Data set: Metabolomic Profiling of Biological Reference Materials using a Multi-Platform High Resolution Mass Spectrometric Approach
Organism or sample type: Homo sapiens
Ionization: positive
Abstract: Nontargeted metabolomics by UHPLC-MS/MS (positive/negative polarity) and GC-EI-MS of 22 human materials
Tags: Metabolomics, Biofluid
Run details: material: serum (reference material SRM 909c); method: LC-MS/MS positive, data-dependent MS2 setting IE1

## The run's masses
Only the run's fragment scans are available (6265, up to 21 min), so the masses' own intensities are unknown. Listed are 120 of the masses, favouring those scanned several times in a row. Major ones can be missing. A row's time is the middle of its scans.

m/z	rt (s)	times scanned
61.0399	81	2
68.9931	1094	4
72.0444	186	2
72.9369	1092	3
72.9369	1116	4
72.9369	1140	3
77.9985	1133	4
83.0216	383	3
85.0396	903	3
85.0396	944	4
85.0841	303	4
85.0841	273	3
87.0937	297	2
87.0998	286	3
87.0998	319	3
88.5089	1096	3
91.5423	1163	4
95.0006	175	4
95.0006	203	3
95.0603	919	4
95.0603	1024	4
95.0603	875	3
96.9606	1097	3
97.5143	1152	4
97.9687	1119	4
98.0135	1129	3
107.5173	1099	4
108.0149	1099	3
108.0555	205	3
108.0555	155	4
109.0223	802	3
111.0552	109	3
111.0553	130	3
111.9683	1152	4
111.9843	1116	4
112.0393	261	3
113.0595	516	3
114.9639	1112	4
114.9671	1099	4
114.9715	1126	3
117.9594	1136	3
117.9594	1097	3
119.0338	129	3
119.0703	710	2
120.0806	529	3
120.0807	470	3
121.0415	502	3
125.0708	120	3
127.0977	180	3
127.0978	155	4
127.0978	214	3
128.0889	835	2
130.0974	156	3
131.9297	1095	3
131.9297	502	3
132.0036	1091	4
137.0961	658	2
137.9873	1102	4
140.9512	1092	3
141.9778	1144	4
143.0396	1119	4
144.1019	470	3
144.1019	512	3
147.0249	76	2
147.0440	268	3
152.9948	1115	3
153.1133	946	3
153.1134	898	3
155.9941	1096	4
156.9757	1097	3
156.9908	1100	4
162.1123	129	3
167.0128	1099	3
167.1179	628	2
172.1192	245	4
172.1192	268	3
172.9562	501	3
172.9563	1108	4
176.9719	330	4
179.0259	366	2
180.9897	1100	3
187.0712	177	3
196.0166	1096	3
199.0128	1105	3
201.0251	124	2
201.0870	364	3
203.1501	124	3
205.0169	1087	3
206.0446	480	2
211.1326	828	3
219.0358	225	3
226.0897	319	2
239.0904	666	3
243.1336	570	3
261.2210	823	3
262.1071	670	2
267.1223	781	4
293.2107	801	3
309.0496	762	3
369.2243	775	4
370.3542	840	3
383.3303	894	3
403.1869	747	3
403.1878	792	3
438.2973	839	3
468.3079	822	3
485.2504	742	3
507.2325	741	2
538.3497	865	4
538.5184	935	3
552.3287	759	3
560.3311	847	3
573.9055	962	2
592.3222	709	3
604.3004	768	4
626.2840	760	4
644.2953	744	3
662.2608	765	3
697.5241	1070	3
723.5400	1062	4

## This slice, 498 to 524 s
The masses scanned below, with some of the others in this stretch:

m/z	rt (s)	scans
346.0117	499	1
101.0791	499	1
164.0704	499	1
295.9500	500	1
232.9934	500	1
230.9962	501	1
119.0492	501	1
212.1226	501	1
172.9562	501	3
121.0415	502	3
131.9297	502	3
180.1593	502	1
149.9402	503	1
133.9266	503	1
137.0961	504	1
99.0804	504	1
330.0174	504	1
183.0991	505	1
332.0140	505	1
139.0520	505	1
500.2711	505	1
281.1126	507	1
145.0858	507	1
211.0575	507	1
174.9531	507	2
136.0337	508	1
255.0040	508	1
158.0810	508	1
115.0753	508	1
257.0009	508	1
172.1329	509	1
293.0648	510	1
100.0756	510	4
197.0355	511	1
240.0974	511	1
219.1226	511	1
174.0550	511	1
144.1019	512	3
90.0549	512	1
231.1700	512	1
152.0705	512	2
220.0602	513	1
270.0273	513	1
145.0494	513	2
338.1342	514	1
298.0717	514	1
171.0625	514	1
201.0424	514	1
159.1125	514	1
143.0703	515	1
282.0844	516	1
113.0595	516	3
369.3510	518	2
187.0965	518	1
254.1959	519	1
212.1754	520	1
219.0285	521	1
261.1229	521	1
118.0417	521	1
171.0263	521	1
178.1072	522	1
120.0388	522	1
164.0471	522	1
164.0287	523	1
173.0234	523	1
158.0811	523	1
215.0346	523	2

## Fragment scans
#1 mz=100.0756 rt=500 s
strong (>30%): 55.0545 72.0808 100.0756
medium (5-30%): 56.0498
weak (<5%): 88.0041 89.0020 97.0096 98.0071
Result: Composition C5H10NO+; not identified further. Estimated probability 1.00.
Fragment ions: 55.0545: C4H7+ loss of CH3NO | 56.0498: C3H6N+ loss of C2H4O | 72.0808: C4H10N+ loss of CO | 100.0756: precursor

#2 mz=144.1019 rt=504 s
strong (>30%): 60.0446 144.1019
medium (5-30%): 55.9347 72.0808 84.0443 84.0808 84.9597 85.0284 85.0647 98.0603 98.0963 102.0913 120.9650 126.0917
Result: Composition C7H14NO2+; not identified further. Estimated probability 0.98.
Fragment ions: 60.0446: C2H6NO+ loss of C5H8O | 72.0808: C4H10N+ loss of C3H4O2 | 84.0443: C4H6NO+ loss of C3H8O | 84.0808: C5H10N+ loss of C2H4O2 | 85.0284: C4H5O2+ loss of C3H9N | 85.0647: C5H9O+ loss of C2H5NO | 98.0603: C5H8NO+ loss of C2H6O | 98.0963: C6H12N+ loss of CH2O2 | 102.0913: C5H12NO+ loss of C2H2O | 126.0917: C7H12NO+ loss of H2O | 144.1019: precursor

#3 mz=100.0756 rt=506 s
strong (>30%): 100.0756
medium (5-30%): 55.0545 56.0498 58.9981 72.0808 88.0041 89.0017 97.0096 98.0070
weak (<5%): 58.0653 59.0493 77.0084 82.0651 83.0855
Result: Composition C5H10NO+; not identified further. Estimated probability 1.00.
Fragment ions: 55.0545: C4H7+ loss of CH3NO | 56.0498: C3H6N+ loss of C2H4O | 58.0653: C3H8N+ loss of C2H2O | 59.0493: C3H7O+ loss of C2H3N | 72.0808: C4H10N+ loss of CO | 82.0651: C5H8N+ loss of H2O | 100.0756: precursor

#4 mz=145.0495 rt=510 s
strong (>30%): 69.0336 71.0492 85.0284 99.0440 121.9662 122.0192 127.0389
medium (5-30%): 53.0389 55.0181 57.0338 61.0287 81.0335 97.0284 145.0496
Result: Composition C6H9O4+; not identified further. Estimated probability 1.00.
Fragment ions: 53.0389: C4H5+ loss of C2H4O4 | 55.0181: C3H3O+ loss of C3H6O3 | 57.0338: C3H5O+ loss of C3H4O3 | 61.0287: C2H5O2+ loss of C4H4O2 | 69.0336: C4H5O+ loss of C2H4O3 | 71.0492: C4H7O+ loss of C2H2O3 | 81.0335: C5H5O+ loss of CH2O2 + H2O | 85.0284: C4H5O2+ loss of C2H4O2 | 97.0284: C5H5O2+ loss of CH4O2 | 99.0440: C5H7O2+ loss of CH2O2 | 127.0389: C6H7O3+ loss of H2O | 145.0496: precursor

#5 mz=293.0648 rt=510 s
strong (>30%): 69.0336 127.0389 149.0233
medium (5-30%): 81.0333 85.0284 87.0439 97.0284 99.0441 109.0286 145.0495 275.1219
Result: Best ion formula, uncertain: C14H13O7+. Estimated probability 0.89.
Fragment ions: 69.0336: C4H5O+ | 81.0333: C5H5O+ | 85.0284: C4H5O2+ | 87.0439: C4H7O2+ | 97.0284: C5H5O2+ | 99.0441: C5H7O2+ | 109.0286: C6H5O2+ | 127.0389: C6H7O3+ | 145.0495: C6H9O4+ | 149.0233: C8H5O3+

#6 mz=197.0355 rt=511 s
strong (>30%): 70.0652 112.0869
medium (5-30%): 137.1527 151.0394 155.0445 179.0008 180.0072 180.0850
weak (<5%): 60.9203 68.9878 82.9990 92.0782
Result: No confident match or formula.

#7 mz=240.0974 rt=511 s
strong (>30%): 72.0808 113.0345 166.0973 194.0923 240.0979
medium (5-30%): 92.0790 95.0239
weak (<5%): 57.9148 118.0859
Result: Ion C10H14N3O4+, likely [M+H]+ of C10H13N3O4; structure open. Estimated probability 0.73. Class: Carboxylic acids and derivatives.
Fragment ions: 72.0808: C4H10N+ | 95.0239: C4H3N2O+ | 113.0345: C4H5N2O2+ | 166.0973: C8H12N3O+ loss of C2H2O3 | 194.0923: C9H12N3O2+ loss of CH2O2 | 240.0979: precursor
Structure candidates for C10H13N3O4 [M+H]+, most likely first: CC(C)C(NC(=O)C(=O)c1cnc[nH]1)C(=O)O (in silico): 12% | none of these: 88%

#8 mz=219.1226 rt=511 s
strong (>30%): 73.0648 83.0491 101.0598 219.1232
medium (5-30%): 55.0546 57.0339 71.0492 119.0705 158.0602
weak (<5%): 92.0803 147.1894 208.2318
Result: Composition C10H19O5+; not identified further. Estimated probability 0.98.
Fragment ions: 55.0546: C4H7+ | 57.0339: C3H5O+ | 71.0492: C4H7O+ | 73.0648: C4H9O+ | 83.0491: C5H7O+ | 101.0598: C5H9O2+ | 119.0705: C5H11O3+ | 219.1232: precursor

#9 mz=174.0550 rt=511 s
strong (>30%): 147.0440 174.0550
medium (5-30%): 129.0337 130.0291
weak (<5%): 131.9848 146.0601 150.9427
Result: Composition C10H8NO2+; not identified further. Estimated probability 1.00.
Fragment ions: 129.0337: C9H5O+ loss of CH3NO | 146.0601: C9H8NO+ loss of CO | 147.0440: C9H7O2+ loss of HCN | 174.0550: precursor
Structure candidates for C10H9NO3 [M+H-H2O]+, most likely first: 2-(2-hydroxyethyl)isoindole-1,3-dione, O=C1c2ccccc2C(=O)N1CCO: 10% | none of these: 90%

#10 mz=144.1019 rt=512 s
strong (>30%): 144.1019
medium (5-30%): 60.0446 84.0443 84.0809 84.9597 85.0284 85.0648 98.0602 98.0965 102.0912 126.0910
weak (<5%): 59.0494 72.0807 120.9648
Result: Composition C7H14NO2+; not identified further. Estimated probability 0.98.
Fragment ions: 59.0494: C3H7O+ loss of C4H7NO | 60.0446: C2H6NO+ loss of C5H8O | 72.0807: C4H10N+ loss of C3H4O2 | 84.0443: C4H6NO+ loss of C3H8O | 84.0809: C5H10N+ loss of C2H4O2 | 85.0284: C4H5O2+ loss of C3H9N | 85.0648: C5H9O+ loss of C2H5NO | 98.0602: C5H8NO+ loss of C2H6O | 98.0965: C6H12N+ loss of CH2O2 | 102.0912: C5H12NO+ loss of C2H2O | 126.0910: C7H12NO+ loss of H2O | 144.1019: precursor

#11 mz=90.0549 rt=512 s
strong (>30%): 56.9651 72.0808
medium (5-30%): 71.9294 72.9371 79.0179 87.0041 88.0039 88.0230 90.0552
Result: Composition C3H8NO2+; not identified further. Much of the strong signal is not assigned to this ion.

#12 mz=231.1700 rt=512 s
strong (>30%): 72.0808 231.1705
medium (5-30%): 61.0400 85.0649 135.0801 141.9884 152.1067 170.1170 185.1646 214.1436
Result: Ion C11H23N2O3+, likely [M+H]+ of C11H22N2O3; structure open. Estimated probability 0.93. Class: Carboxylic acids and derivatives.
Fragment ions: 72.0808: C4H10N+ | 85.0649: C5H9O+ | 135.0801: C9H11O+ | 152.1067: C9H14NO+ | 170.1170: C9H16NO2+ loss of C2H7NO | 185.1646: C10H21N2O+ loss of CH2O2 | 214.1436: C11H20NO3+ loss of NH3 | 231.1705: precursor

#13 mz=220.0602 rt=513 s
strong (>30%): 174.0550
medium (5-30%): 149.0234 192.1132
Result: Ion C11H10NO4+, likely [M+H]+ of C11H9NO4; structure open. Estimated probability 0.93.
Fragment ions: 149.0234: C8H5O3+ loss of C3H5NO | 174.0550: C10H8NO2+ loss of CH2O2
Structure candidates for C11H9NO4 [M+H]+, most likely first: Cc1ccc2c(c1)C(=O)N(CC(=O)O)C2=O: 49% | 2-(1,3-dioxoisoindol-2-yl)propanoic acid, CC(C(=O)O)N1C(=O)c2ccccc2C1=O: 4% | none of these: 47%

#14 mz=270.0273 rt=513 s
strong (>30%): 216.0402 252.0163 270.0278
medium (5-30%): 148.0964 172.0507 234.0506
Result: Losses from the precursor: H2O to 252.0163. Tentative formulas, best first: C10H9ClN3O4+ 0.65. If right, neutral C10H8ClN3O4, [M+H]+. If C10H9ClN3O4+: fragment formulas: 252.0163 C10H7ClN3O3+, 234.0506 C10H8N3O4+, 216.0402 C10H6N3O3+, 172.0507 C9H6N3O+.

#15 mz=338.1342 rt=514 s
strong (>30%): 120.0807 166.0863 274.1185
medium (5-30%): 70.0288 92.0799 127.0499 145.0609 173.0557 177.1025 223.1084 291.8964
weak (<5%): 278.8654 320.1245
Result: Tentatively Asp-Gly-Phe, NC(CC(=O)O)C(=O)NCC(=O)NC(Cc1ccccc1)C(=O)O or a related isomer (C15H19N3O6, [M+H]+). Estimated probability 0.62.
Fragment ions: 70.0288: C3H4NO+ | 120.0807: C8H10N+ | 127.0499: C5H7N2O2+ | 145.0609: C5H9N2O3+ | 166.0863: C9H12NO2+ | 173.0557: C6H9N2O4+ | 177.1025: C10H13N2O+ | 223.1084: C11H15N2O3+ | 274.1185: C14H16N3O3+ loss of CH2O2 + H2O | 320.1245: C15H18N3O5+ loss of H2O

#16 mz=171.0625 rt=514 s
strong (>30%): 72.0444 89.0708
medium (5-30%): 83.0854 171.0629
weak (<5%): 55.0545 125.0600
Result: Best ion formula, uncertain: C6H12NaO4+.

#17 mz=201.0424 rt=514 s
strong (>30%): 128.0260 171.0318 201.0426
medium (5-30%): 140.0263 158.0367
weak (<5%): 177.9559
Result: Ion C8H10ClN2O2+, likely [M+H]+ of C8H9ClN2O2; structure open. Estimated probability 0.97. Class: Benzene and substituted derivatives.
Fragment ions: 128.0260: C6H7ClN+ loss of C2H3NO2 | 140.0263: C7H7ClN+ loss of CH3NO2 | 158.0367: C7H9ClNO+ loss of HNCO | 171.0318: C7H8ClN2O+ loss of CH2O | 201.0426: precursor
Structure candidates for C8H9ClN2O2 [M+H]+, most likely first: [3-chloro-4-(hydroxymethyl)phenyl]urea, NC(=O)Nc1ccc(CO)c(Cl)c1: 32% | none of these: 68%

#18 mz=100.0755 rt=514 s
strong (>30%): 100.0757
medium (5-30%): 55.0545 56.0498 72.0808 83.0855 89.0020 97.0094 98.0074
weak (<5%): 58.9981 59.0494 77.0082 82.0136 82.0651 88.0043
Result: Composition C5H10NO+; not identified further. May be an in-source fragment. Estimated probability 1.00.
Fragment ions: 55.0545: C4H7+ loss of CH3NO | 56.0498: C3H6N+ loss of C2H4O | 59.0494: C3H7O+ loss of C2H3N | 72.0808: C4H10N+ loss of CO | 82.0651: C5H8N+ loss of H2O | 100.0757: precursor

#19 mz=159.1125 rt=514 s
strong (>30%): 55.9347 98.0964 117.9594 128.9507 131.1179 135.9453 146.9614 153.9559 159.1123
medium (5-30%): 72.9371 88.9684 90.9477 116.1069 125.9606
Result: Composition C7H15N2O2+; not identified further. Another ion of the same compound would help confirm this. Much of the strong signal is not assigned to this ion.

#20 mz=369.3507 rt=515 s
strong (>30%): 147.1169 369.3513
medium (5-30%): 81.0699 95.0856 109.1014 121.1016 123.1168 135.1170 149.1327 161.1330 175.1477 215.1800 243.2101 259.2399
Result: Composition C27H45+; not identified further. Estimated probability 1.00. Class: Steroids and steroid derivatives.
Fragment ions: 81.0699: C6H9+ | 95.0856: C7H11+ | 109.1014: C8H13+ | 121.1016: C9H13+ | 123.1168: C9H15+ | 135.1170: C10H15+ | 147.1169: C11H15+ | 149.1327: C11H17+ | 161.1330: C12H17+ | 175.1477: C13H19+ | 215.1800: C16H23+ | 243.2101: C18H27+ | 369.3513: precursor

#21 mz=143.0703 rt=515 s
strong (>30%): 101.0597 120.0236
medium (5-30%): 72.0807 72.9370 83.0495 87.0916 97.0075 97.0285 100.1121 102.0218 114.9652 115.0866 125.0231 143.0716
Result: Composition C7H11O3+; not identified further. A better scan would help confirm this.

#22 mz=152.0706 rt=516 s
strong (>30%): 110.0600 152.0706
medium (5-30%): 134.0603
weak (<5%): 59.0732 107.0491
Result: Composition C8H10NO2+; not identified further. Estimated probability 1.00.
Fragment ions: 107.0491: C7H7O+ loss of CH3NO | 110.0600: C6H8NO+ loss of C2H2O | 134.0603: C8H8NO+ loss of H2O | 152.0706: precursor

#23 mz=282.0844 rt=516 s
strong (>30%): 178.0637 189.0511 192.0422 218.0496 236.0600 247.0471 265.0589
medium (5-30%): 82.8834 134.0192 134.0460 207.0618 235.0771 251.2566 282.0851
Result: Losses from the precursor: NH3 to 265.0589, H2O + NH3 to 247.0471. Fragments with one fitting formula: 134.0460 C5H4N5+.

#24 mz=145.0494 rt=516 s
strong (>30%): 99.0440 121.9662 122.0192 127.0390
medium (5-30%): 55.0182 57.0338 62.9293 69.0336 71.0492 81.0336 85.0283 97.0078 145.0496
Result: Composition C6H9O4+; not identified further. Estimated probability 1.00.
Fragment ions: 55.0182: C3H3O+ loss of C3H6O3 | 57.0338: C3H5O+ loss of C3H4O3 | 69.0336: C4H5O+ loss of C2H4O3 | 71.0492: C4H7O+ loss of C2H2O3 | 81.0336: C5H5O+ loss of CH2O2 + H2O | 85.0283: C4H5O2+ loss of C2H4O2 | 99.0440: C5H7O2+ loss of CH2O2 | 127.0390: C6H7O3+ loss of H2O | 145.0496: precursor

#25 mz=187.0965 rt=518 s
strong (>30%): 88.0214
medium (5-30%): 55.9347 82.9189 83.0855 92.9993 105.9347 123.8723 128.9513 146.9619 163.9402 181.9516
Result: Best ion formula, uncertain: C9H15O4+. Another ion of the same compound would help confirm this. Much of the strong signal is not assigned to this ion.

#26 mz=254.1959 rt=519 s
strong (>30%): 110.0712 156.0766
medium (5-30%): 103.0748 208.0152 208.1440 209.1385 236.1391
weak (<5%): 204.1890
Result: Fragments with one fitting formula: 110.0712 C5H8N3+.

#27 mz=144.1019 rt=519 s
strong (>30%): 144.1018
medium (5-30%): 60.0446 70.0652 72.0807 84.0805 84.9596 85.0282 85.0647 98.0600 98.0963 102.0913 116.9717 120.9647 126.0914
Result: Composition C7H14NO2+; not identified further. Estimated probability 0.98.
Fragment ions: 60.0446: C2H6NO+ loss of C5H8O | 70.0652: C4H8N+ loss of C3H6O2 | 72.0807: C4H10N+ loss of C3H4O2 | 84.0805: C5H10N+ loss of C2H4O2 | 85.0282: C4H5O2+ loss of C3H9N | 85.0647: C5H9O+ loss of C2H5NO | 98.0600: C5H8NO+ loss of C2H6O | 98.0963: C6H12N+ loss of CH2O2 | 102.0913: C5H12NO+ loss of C2H2O | 126.0914: C7H12NO+ loss of H2O | 144.1018: precursor

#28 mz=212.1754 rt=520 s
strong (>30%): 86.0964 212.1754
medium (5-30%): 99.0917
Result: Ion C11H22N3O+, likely [M+H]+ of C11H21N3O; structure open. Estimated probability 0.71.
Fragment ions: 86.0964: C5H12N+ | 99.0917: C5H11N2+ | 212.1754: precursor
Structure candidates for C11H21N3O [M+H]+, most likely first: 4-piperidin-1-ylpiperidine-4-carboxamide, NC(=O)C1(N2CCCCC2)CCNCC1: 12% | none of these: 88%

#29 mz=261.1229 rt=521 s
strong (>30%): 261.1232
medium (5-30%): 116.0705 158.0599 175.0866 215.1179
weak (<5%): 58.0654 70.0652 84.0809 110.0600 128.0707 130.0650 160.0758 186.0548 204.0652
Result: Ion C14H17N2O3+, likely [M+H]+ of C14H16N2O3; structure open. Estimated probability 0.89. Class: Carboxylic acids and derivatives.
Fragment ions: 58.0654: C3H8N+ | 70.0652: C4H8N+ | 84.0809: C5H10N+ | 110.0600: C6H8NO+ | 116.0705: C5H10NO2+ | 128.0707: C6H10NO2+ | 130.0650: C9H8N+ | 158.0599: C10H8NO+ | 160.0758: C10H10NO+ | 175.0866: C10H11N2O+ loss of C4H6O2 | 186.0548: C11H8NO2+ loss of C3H9NO | 204.0652: C11H10NO3+ loss of C3H7N | 215.1179: C13H15N2O+ loss of CH2O2 | 261.1232: precursor
Structure candidates for C14H16N2O3 [M+H]+, most likely first: CC1(C)NC(C(=O)O)CC12C(O)=Nc1ccccc12 (in silico): 13% | CCC1NC(C(=O)O)CC12C(=O)Nc1ccccc12 (in silico): 5% | none of these: 82%

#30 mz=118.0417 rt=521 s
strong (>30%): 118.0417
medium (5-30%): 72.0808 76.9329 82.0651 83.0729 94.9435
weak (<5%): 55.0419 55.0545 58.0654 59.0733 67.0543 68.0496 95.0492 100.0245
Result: Composition C5H9ClN+; not identified further. May be an in-source fragment. Estimated probability 0.95.
Fragment ions: 55.0545: C4H7+ loss of CH2ClN | 58.0654: C3H8N+ loss of C2HCl | 67.0543: C5H7+ loss of H2ClN | 68.0496: C4H6N+ loss of CH3Cl | 82.0651: C5H8N+ loss of HCl | 118.0417: precursor

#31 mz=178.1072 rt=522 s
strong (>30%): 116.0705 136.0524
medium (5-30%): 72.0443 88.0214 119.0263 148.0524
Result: Ion C7H16NO4+, likely [M+H]+ of C7H15NO4; structure open. Estimated probability 0.94.
Fragment ions: 72.0443: C3H6NO+ | 116.0705: C5H10NO2+ loss of C2H6O2
Structure candidates for C7H15NO4 [M+H]+, most likely first: 2-(2-hydroxyethoxy)ethyl N,N-dimethylcarbamate, CN(C)C(=O)OCCOCCO: 48% | none of these: 52%

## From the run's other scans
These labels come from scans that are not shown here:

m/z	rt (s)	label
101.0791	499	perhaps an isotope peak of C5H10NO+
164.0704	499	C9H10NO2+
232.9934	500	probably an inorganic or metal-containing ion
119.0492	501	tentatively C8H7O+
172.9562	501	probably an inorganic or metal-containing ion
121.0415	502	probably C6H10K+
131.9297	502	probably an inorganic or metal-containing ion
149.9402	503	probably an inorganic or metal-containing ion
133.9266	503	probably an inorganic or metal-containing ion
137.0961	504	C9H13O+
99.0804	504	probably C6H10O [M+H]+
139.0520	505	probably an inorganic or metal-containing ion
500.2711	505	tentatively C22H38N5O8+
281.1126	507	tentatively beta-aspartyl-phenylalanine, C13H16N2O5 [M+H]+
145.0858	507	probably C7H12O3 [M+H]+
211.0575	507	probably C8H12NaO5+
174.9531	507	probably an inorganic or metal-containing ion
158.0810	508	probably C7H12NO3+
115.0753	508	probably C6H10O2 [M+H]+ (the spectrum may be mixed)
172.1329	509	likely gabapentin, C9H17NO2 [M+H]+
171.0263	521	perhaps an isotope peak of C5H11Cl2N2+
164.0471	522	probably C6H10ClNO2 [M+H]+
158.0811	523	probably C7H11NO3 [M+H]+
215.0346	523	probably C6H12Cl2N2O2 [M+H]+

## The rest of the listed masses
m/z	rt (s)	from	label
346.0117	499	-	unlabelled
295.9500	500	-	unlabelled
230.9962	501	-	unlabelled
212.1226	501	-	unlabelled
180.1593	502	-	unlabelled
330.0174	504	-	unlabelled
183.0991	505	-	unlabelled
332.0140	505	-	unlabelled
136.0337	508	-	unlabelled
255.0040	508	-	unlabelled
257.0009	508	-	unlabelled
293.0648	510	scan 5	tentatively C14H13O7+
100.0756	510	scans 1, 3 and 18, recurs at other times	C5H10NO+ (perhaps background, or a peak's tail)
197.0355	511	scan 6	unlabelled
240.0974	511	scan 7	probably C10H13N3O4 [M+H]+
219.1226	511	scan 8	C10H19O5+
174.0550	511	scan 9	C10H8NO2+
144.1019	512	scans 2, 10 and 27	C7H14NO2+
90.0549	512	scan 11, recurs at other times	probably C3H8NO2+ (the spectrum may be mixed) (perhaps background, or a peak's tail)
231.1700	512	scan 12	probably C11H22N2O3 [M+H]+
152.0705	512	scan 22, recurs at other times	C8H10NO2+ (perhaps background, or a peak's tail)
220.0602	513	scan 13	probably C11H9NO4 [M+H]+
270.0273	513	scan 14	unlabelled
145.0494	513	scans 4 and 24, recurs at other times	C6H9O4+ (perhaps background, or a peak's tail)
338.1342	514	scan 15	tentatively Asp-Gly-Phe or an isomer, C15H19N3O6 [M+H]+
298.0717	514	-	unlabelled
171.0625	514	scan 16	tentatively C6H12NaO4+
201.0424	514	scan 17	probably C8H9ClN2O2 [M+H]+
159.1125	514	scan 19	probably C7H15N2O2+ (the spectrum may be mixed)
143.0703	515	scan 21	probably C7H11O3+
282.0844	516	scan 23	unlabelled
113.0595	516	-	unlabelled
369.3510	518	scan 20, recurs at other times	C27H45+ (perhaps background, or a peak's tail)
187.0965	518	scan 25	tentatively C9H15O4+ (the spectrum may be mixed)
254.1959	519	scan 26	unlabelled
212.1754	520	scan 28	probably C11H21N3O [M+H]+
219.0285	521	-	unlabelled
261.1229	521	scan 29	probably C14H16N2O3 [M+H]+
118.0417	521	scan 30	probably C5H9ClN+
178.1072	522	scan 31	probably C7H15NO4 [M+H]+
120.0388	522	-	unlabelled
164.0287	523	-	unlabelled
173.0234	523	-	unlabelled